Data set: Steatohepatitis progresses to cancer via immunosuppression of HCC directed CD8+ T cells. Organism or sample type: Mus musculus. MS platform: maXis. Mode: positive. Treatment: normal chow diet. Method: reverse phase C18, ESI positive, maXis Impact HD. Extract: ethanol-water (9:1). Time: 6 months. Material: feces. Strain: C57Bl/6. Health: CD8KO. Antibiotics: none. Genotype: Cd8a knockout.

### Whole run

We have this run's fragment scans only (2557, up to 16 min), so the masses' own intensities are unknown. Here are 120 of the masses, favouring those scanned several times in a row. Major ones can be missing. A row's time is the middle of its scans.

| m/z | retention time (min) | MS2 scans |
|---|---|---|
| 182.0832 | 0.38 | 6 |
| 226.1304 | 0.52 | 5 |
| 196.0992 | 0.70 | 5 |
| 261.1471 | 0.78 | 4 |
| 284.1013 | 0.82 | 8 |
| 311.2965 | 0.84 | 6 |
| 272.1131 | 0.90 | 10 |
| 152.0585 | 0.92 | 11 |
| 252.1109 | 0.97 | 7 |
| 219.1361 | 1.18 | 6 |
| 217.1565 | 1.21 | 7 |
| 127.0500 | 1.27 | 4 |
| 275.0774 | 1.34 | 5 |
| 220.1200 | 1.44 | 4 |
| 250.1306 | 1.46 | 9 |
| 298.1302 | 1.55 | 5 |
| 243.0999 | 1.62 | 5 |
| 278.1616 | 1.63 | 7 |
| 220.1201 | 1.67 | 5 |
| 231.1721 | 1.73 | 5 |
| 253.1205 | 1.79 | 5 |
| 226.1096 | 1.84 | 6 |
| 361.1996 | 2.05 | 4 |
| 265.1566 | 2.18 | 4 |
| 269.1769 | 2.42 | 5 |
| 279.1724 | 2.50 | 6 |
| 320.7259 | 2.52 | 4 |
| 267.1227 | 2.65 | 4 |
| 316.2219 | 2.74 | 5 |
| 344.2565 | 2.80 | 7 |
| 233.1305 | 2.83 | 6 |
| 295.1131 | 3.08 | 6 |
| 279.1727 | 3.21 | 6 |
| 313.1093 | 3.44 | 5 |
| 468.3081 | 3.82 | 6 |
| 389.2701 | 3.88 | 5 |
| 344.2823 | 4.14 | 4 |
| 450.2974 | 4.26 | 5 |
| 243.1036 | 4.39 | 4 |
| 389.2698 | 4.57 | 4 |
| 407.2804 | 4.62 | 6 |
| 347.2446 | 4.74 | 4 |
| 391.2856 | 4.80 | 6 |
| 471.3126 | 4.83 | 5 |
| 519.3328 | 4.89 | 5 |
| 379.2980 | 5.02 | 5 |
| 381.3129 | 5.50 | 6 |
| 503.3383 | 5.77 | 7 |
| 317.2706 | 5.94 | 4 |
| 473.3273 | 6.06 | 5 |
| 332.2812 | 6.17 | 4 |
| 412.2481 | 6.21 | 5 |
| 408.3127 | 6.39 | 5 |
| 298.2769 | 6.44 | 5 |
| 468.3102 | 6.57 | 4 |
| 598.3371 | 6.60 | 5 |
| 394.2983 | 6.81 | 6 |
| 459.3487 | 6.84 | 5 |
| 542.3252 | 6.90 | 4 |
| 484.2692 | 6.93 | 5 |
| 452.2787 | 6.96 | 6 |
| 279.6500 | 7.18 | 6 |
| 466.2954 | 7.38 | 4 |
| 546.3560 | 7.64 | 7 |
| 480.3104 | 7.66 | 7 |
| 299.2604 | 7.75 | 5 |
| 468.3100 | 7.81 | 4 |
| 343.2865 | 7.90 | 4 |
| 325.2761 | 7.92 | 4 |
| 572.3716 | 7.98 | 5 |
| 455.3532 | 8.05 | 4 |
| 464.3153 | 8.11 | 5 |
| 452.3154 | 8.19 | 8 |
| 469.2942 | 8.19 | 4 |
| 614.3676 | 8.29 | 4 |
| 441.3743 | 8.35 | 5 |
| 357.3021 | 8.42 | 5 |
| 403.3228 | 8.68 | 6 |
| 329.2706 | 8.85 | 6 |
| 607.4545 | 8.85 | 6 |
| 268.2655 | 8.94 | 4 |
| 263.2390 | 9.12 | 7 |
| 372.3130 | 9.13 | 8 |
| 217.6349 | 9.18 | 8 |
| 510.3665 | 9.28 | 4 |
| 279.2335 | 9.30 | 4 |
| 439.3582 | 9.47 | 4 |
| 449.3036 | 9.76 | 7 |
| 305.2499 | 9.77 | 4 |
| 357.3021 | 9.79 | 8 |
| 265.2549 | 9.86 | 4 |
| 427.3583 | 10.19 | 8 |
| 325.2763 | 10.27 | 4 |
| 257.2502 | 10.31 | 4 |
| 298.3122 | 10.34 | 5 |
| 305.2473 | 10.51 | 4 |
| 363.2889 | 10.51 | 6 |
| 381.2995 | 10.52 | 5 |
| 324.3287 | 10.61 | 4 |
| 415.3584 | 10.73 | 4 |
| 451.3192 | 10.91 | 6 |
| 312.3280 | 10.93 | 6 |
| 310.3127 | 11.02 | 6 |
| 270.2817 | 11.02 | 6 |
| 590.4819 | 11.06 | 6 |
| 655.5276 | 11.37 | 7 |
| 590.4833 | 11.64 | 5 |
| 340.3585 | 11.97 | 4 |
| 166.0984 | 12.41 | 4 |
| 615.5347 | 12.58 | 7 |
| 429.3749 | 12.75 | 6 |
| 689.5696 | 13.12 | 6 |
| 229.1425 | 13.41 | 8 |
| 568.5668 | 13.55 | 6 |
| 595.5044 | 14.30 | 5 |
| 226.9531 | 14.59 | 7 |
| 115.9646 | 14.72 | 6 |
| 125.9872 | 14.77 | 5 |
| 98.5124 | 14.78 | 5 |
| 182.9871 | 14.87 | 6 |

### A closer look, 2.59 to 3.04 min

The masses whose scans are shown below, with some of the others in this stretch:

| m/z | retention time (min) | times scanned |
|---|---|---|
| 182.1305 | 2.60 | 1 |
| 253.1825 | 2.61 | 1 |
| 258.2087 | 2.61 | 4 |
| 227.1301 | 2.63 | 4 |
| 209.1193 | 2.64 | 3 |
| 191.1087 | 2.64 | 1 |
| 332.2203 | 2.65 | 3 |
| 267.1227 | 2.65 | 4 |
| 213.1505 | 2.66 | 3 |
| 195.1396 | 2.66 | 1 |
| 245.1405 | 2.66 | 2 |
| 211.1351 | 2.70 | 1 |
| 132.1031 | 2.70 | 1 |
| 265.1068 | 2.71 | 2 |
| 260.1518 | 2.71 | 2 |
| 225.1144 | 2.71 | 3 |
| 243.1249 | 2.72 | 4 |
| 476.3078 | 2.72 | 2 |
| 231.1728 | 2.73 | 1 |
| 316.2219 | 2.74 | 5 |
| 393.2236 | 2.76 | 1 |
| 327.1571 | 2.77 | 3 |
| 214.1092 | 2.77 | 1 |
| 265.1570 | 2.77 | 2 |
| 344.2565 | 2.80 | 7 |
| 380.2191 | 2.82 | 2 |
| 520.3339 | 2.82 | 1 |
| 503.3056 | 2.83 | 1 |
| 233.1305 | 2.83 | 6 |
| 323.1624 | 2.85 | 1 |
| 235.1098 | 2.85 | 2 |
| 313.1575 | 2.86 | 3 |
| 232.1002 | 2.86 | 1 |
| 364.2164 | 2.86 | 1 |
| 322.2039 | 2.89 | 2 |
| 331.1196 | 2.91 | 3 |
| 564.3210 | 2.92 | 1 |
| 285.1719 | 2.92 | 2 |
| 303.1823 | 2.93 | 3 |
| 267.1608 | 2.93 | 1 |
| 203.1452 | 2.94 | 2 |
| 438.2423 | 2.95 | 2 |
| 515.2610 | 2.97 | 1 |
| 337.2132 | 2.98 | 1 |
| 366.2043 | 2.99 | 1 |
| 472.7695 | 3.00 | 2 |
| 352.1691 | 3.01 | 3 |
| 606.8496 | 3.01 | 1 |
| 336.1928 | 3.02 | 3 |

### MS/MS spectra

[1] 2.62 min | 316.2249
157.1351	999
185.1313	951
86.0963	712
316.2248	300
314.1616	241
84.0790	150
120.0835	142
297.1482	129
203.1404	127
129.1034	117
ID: Ion formula probably C15H30N3O4+. This scan alone may not settle the call.
Assigned peaks: 316.2248 = C15H30N3O4+ precursor; 203.1404 = C9H19N2O3+; 185.1313 = C9H17N2O2+; 157.1351 = C8H17N2O+; 129.1034 = C6H13N2O+; 86.0963 = C5H12N+
Candidates for C15H29N3O4 [M+H]+, with the chance of each: Leu-Ala-Leu, CC(C)CC(N)C(=O)NC(C)C(=O)NC(CC(C)C)C(=O)O: 11%; Ala-Ile-Ile, CCC(C)C(NC(=O)C(NC(=O)C(C)N)C(C)CC)C(=O)O: 3%; Ile-Ala-Ile, CCC(C)C(N)C(=O)NC(C)C(=O)NC(C(=O)O)C(C)CC: 3%; something else: 83%

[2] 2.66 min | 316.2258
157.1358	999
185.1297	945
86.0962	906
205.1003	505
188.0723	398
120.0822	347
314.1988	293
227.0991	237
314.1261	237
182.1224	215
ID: Ion formula C15H30N3O4+; adduct and structure open. This scan alone may not settle the call.

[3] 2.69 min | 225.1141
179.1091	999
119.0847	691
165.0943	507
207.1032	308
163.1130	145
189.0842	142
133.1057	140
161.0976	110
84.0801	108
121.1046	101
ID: Losses from the precursor: H2O to 207.1032, CH2O2 to 179.1091, C2H4O2 to 165.0943, CH2O2 + H2O to 161.0976. By mass alone: 84.0801 C5H10N+.

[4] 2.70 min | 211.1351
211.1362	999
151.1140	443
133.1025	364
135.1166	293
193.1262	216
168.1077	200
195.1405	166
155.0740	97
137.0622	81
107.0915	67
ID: Ion formula C12H19O3+; adduct and structure open.

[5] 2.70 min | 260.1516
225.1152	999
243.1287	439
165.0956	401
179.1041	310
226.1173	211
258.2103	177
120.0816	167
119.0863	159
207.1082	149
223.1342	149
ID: Ion formula C12H22NO5+; adduct and structure open. This scan alone may not settle the call.

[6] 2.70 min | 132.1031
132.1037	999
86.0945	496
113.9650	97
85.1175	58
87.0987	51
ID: Ion formula C6H14NO2+; adduct and structure open. This scan alone may not settle the call.

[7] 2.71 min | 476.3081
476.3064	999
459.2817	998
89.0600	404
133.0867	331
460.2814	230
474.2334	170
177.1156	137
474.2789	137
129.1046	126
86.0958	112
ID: Ion formula probably C20H46NO11+.
Assigned peaks: 476.3064 = C20H46NO11+ precursor; 460.2814 = C19H42NO11+ loss of CH4; 459.2817 = C20H43O11+ loss of NH3; 133.0867 = C6H13O3+; 89.0600 = C4H9O2+

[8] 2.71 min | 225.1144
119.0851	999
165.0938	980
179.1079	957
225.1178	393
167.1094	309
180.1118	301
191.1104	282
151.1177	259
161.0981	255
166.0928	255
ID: Ion formula C12H17O4+; adduct and structure open. This scan alone may not settle the call.

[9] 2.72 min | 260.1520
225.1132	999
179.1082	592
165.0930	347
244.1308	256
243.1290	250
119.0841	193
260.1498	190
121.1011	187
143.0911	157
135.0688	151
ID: Ion formula C12H22NO5+; adduct and structure open. This scan alone may not settle the call.
Assigned peaks: 260.1498 = C12H22NO5+ precursor; 225.1132 = C12H17O4+ loss of H2O + NH3; 179.1082 = C11H15O2+; 165.0930 = C10H13O2+; 121.1011 = C9H13+

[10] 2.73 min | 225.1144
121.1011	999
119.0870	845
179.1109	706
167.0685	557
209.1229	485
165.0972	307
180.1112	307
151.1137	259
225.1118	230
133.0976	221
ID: Ion formula probably C12H17O4+. Much of the strong signal is not assigned to this ion.

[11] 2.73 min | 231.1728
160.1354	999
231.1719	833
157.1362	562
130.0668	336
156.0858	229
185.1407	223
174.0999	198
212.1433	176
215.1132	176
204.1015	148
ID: Ion formula C11H23N2O3+; adduct and structure open. This scan alone may not settle the call.

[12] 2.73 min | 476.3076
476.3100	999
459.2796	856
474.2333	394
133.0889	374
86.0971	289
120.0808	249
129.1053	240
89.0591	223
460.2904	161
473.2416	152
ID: Ion formula probably C20H46NO11+.
Assigned peaks: 476.3100 = C20H46NO11+ precursor; 459.2796 = C20H43O11+ loss of NH3; 89.0591 = C4H9O2+

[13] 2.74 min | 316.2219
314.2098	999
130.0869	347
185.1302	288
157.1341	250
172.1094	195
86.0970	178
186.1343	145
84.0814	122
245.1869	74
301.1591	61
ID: C15H30N3O4+; most likely C15H29N3O4 as [M+H]+. No structure assigned. This scan alone may not settle the call.
Assigned peaks: 245.1869 = C12H25N2O3+ loss of C3H5NO; 185.1302 = C9H17N2O2+; 172.1094 = C7H14N3O2+; 157.1341 = C8H17N2O+; 130.0869 = C6H12NO2+; 86.0970 = C5H12N+; 84.0814 = C5H10N+

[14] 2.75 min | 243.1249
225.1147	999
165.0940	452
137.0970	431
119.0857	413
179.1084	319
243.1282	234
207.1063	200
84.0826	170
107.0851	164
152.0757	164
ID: Losses from the precursor: H2O to 225.1147, CH2O2 + H2O to 179.1084. By mass alone: 84.0826 C5H10N+. Possible markers: 84.0826 (lysine or pipecolate immonium).

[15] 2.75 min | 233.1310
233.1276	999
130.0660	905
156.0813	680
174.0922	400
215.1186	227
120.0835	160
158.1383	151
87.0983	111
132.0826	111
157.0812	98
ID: Ion formula C13H17N2O2+; adduct and structure open. This scan alone may not settle the call.
Assigned peaks: 233.1276 = C13H17N2O2+ precursor; 215.1186 = C13H15N2O+ loss of H2O; 174.0922 = C11H12NO+ loss of C2H5NO; 156.0813 = C11H10N+ loss of C2H7NO2; 132.0826 = C9H10N+; 130.0660 = C9H8N+
Candidates for C13H16N2O2 [M+H]+, with the chance of each: N-acetyl-l-tryptophanol, CC(=O)NC(CO)Cc1c[nH]c2ccccc12: 11%; CC(=O)N1CCC2(O)c3ccccc3NC12C: 3%; something else: 86%

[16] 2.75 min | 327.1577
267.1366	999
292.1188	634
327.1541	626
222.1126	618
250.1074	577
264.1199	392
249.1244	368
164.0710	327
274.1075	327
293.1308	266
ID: Ion formula probably C15H23N2O6+. This scan alone may not settle the call.
Assigned peaks: 327.1541 = C15H23N2O6+ precursor; 292.1188 = C15H18NO5+ loss of H2O + NH3; 274.1075 = C15H16NO4+ loss of 2 H2O + NH3; 267.1366 = C13H19N2O4+ loss of C2H4O2; 250.1074 = C13H16NO4+ loss of C2H7NO2; 249.1244 = C13H17N2O3+ loss of C2H6O3; 222.1126 = C12H16NO3+; 164.0710 = C9H10NO2+

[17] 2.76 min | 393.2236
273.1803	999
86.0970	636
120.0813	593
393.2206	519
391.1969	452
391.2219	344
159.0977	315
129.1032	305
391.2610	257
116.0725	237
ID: By mass alone: 116.0725 C5H10NO2+, 86.0970 C5H12N+. Possible markers: 86.0970 (leucine or isoleucine immonium).

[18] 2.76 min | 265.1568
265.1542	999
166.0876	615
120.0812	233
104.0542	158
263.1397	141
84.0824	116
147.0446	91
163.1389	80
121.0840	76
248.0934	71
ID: C14H21N2O3+; most likely C14H20N2O3 as [M+H]+. No structure assigned. This scan alone may not settle the call.
Assigned peaks: 265.1542 = C14H21N2O3+ precursor; 166.0876 = C9H12NO2+ loss of C5H9NO; 147.0446 = C9H7O2+; 120.0812 = C8H10N+; 84.0824 = C5H10N+
Candidates for C14H20N2O3 [M+H]+, with the chance of each: 2-(5-aminopentanoylamino)-3-phenylpropanoic acid, NCCCCC(=O)NC(Cc1ccccc1)C(=O)O: 15%; 2-(4-aminopentanoylamino)-3-phenylpropanoic acid, CC(N)CCC(=O)NC(Cc1ccccc1)C(=O)O: 7%; something else: 78%

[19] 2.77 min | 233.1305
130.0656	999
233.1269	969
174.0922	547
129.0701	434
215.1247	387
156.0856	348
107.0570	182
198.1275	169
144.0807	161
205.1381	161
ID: Candidate ion formulas, none certain: C13H17N2O2+, score 0.21.

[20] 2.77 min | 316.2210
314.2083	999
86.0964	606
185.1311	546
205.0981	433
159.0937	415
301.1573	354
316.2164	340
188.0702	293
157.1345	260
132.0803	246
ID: Ion formula probably C15H30N3O4+. This scan alone may not settle the call.
Assigned peaks: 185.1311 = C9H17N2O2+; 159.0937 = C10H11N2+; 157.1345 = C8H17N2O+; 132.0803 = C9H10N+; 86.0964 = C5H12N+

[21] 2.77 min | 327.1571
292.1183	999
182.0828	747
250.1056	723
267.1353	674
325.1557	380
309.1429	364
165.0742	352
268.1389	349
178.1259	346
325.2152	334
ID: Losses from the precursor: C2H4O2 to 267.1353.

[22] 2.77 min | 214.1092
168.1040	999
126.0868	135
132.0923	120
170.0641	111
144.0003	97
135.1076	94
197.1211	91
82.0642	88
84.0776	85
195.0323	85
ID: C10H16NO4+; most likely C10H15NO4 as [M+H]+. No structure assigned. This scan alone may not settle the call.
Assigned peaks: 168.1040 = C9H14NO2+ loss of CH2O2; 82.0642 = C5H8N+

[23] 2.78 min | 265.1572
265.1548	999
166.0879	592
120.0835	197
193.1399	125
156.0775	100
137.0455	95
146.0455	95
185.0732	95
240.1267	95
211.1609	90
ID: Ion formula probably C14H21N2O3+. This scan alone may not settle the call.

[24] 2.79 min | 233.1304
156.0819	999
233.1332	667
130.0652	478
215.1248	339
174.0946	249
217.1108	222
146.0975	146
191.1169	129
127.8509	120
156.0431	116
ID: By mass alone: 156.0819 C11H10N+, 146.0975 C10H12N+.

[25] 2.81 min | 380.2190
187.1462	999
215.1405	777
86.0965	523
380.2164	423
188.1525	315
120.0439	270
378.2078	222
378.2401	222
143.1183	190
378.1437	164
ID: Ion formula probably C19H30N3O5+.
Assigned peaks: 380.2164 = C19H30N3O5+ precursor; 215.1405 = C10H19N2O3+; 187.1462 = C9H19N2O2+; 143.1183 = C7H15N2O+; 120.0439 = C7H6NO+; 86.0965 = C5H12N+
Candidates for C19H29N3O5 [M+H]+, with the chance of each: Thr-Ile-Phe, CCC(C)C(NC(=O)C(N)C(C)O)C(=O)NC(Cc1ccccc1)C(=O)O: 21%; Thr-Leu-Phe, CC(C)CC(NC(=O)C(N)C(C)O)C(=O)NC(Cc1ccccc1)C(=O)O: 9%; Leu-Thr-Phe, CC(C)CC(N)C(=O)NC(C(=O)NC(Cc1ccccc1)C(=O)O)C(C)O: 5%; something else: 65%

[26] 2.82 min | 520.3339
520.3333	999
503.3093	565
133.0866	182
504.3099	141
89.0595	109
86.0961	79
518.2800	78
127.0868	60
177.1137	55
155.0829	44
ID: Likely undecaethylene glycol, OCCOCCOCCOCCOCCOCCOCCOCCOCCOCCOCCO (C22H46O12, [M+NH4]+). This scan alone may not settle the call.
Assigned peaks: 520.3333 = C22H50NO12+ precursor; 503.3093 = C22H47O12+ loss of NH3; 177.1137 = C8H17O4+ (*CCOCCOCCOCCO); 133.0866 = C6H13O3+ (*CCOCCOCCO); 89.0595 = C4H9O2+ (*CCOCCO)
Candidates for C22H46O12 [M+NH4]+, with the chance of each: undecaethylene glycol, OCCOCCOCCOCCOCCOCCOCCOCCOCCOCCOCCO: 77%; something else: 23%

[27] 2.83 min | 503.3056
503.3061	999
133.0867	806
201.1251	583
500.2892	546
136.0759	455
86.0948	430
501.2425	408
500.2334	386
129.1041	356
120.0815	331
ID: Comes out with scan 26, and together they fit one molecule, C22H46O12, as [M+NH4]+ there and [M+H]+ here. Going by this scan only: By mass alone: 129.1041 C6H13N2O+, 120.0815 C8H10N+. Possible markers: 120.0815 (phenylalanine immonium).

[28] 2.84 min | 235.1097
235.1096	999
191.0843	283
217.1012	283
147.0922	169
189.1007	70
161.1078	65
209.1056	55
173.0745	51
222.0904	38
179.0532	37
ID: Ion formula probably C12H15N2O3+.
Assigned peaks: 235.1096 = C12H15N2O3+ precursor; 191.0843 = C10H11N2O2+ loss of C2H4O; 161.1078 = C10H13N2+ loss of C2H2O3; 147.0922 = C9H11N2+ loss of C3H4O3

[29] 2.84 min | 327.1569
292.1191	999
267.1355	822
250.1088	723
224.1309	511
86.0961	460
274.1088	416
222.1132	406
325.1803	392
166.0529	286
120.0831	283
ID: Ion formula probably C15H23N2O6+. This scan alone may not settle the call.
Assigned peaks: 292.1191 = C15H18NO5+ loss of H2O + NH3; 274.1088 = C15H16NO4+ loss of 2 H2O + NH3; 267.1355 = C13H19N2O4+ loss of C2H4O2; 250.1088 = C13H16NO4+ loss of C2H7NO2; 224.1309 = C12H18NO3+; 222.1132 = C12H16NO3+; 86.0961 = C5H12N+

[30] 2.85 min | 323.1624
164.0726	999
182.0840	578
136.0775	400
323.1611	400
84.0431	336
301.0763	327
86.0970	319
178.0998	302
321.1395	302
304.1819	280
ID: Ion formula probably C16H23N2O5+. This scan alone may not settle the call.
Assigned peaks: 323.1611 = C16H23N2O5+ precursor; 164.0726 = C9H10NO2+; 136.0775 = C8H10NO+; 86.0970 = C5H12N+

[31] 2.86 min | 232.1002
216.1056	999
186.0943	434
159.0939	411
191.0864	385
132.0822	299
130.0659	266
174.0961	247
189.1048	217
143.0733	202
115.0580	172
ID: Ion formula C10H18NO3S+; adduct and structure open. This scan alone may not settle the call.

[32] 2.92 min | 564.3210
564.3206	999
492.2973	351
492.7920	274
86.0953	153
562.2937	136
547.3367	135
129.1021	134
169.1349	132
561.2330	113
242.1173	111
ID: Unassigned.

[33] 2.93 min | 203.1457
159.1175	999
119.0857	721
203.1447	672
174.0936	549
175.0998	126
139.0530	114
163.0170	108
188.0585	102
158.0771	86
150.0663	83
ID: Ion formula probably C14H19O+. This scan alone may not settle the call.
Assigned peaks: 203.1447 = C14H19O+ precursor; 159.1175 = C12H15+ loss of C2H4O; 119.0857 = C9H11+ loss of C5H8O

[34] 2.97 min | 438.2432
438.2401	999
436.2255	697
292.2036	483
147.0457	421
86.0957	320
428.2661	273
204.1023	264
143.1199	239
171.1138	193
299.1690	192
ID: Ion formula probably C25H32N3O4+.
Assigned peaks: 438.2401 = C25H32N3O4+ precursor; 292.2036 = C16H26N3O2+; 204.1023 = C12H14NO2+; 171.1138 = C8H15N2O2+; 147.0457 = C9H7O2+; 143.1199 = C7H15N2O+; 86.0957 = C5H12N+

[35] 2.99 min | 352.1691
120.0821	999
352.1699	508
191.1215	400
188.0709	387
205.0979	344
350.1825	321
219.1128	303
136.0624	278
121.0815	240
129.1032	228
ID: Ion formula probably C20H22N3O3+. This scan alone may not settle the call.

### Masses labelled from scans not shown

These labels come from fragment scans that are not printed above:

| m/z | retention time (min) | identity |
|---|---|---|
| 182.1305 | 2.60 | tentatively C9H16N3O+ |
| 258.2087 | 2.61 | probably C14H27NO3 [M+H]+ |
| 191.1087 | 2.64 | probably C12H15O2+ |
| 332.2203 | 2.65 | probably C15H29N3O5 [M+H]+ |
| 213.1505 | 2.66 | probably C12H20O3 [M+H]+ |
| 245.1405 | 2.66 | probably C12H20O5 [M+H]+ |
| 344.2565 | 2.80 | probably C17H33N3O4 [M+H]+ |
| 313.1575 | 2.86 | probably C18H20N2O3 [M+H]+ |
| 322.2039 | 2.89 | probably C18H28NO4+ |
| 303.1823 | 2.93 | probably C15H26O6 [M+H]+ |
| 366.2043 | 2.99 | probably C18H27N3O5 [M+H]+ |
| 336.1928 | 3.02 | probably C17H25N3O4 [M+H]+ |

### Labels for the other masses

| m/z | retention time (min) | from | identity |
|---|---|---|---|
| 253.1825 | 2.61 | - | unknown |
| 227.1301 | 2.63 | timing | probably [M+H-H2O]+ of the molecule that gives 245.1405 (C12H20O5) |
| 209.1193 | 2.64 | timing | probably [M+H-2H2O]+ of the molecule that gives 245.1405 (C12H20O5) |
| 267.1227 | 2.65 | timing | probably [M+Na]+ of the molecule that gives 245.1405 (C12H20O5) |
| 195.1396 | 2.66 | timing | probably [M+H-H2O]+ of the molecule that gives 213.1505 (C12H20O3) |
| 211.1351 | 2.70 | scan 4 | probably C12H19O3+ |
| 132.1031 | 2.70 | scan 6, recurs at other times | probably C6H14NO2+ (perhaps background, or a peak's tail) |
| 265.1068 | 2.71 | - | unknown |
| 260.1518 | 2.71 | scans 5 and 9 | probably C12H22NO5+ |
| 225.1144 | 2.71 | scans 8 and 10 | probably C12H17O4+ |
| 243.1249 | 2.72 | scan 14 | unknown |
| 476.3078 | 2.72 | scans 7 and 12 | tentatively C20H46NO11+ |
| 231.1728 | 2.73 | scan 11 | probably C11H23N2O3+ |
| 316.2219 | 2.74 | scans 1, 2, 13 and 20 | probably C15H29N3O4 [M+H]+ |
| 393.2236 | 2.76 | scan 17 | unknown |
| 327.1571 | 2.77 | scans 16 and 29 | tentatively C15H23N2O6+ |
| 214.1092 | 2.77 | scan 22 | probably C10H15NO4 [M+H]+ |
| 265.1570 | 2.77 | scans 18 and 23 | probably C14H20N2O3 [M+H]+ |
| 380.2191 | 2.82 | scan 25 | tentatively C19H30N3O5+ |
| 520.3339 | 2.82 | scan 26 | likely undecaethylene glycol, C22H46O12 [M+NH4]+, usually a lab contaminant |
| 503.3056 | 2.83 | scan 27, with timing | probably [M+H]+ of the molecule that gives 520.3339 (likely undecaethylene glycol), usually a lab contaminant |
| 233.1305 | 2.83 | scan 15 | probably C13H17N2O2+ |
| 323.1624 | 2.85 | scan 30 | tentatively C16H23N2O5+ |
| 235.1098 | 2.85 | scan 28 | tentatively C12H15N2O3+ |
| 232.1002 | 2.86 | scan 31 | probably C10H18NO3S+ |
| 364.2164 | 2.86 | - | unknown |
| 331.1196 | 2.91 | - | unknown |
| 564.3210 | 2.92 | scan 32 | unknown |
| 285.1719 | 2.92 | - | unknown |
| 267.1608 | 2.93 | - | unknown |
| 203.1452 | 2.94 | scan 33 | tentatively C14H19O+ |
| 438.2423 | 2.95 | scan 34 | tentatively C25H32N3O4+ |
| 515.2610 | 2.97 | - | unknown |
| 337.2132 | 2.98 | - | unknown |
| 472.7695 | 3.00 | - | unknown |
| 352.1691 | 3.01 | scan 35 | tentatively C20H22N3O3+ |
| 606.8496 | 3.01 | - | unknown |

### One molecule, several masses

- At 2.66 min, 2 masses probably come from one molecule, C12H20O3: 213.1505 [M+H]+ and 195.1396 [M+H-H2O]+.
- At 2.66 min, 4 masses probably come from one molecule, C12H20O5: 245.1405 [M+H]+, 267.1227 [M+Na]+, 227.1301 [M+H-H2O]+ and 209.1193 [M+H-2H2O]+.
- At 2.82 min, 2 masses probably come from one molecule, likely undecaethylene glycol (C22H46O12), usually a lab contaminant: 520.3339 [M+NH4]+ and 503.3056 [M+H]+.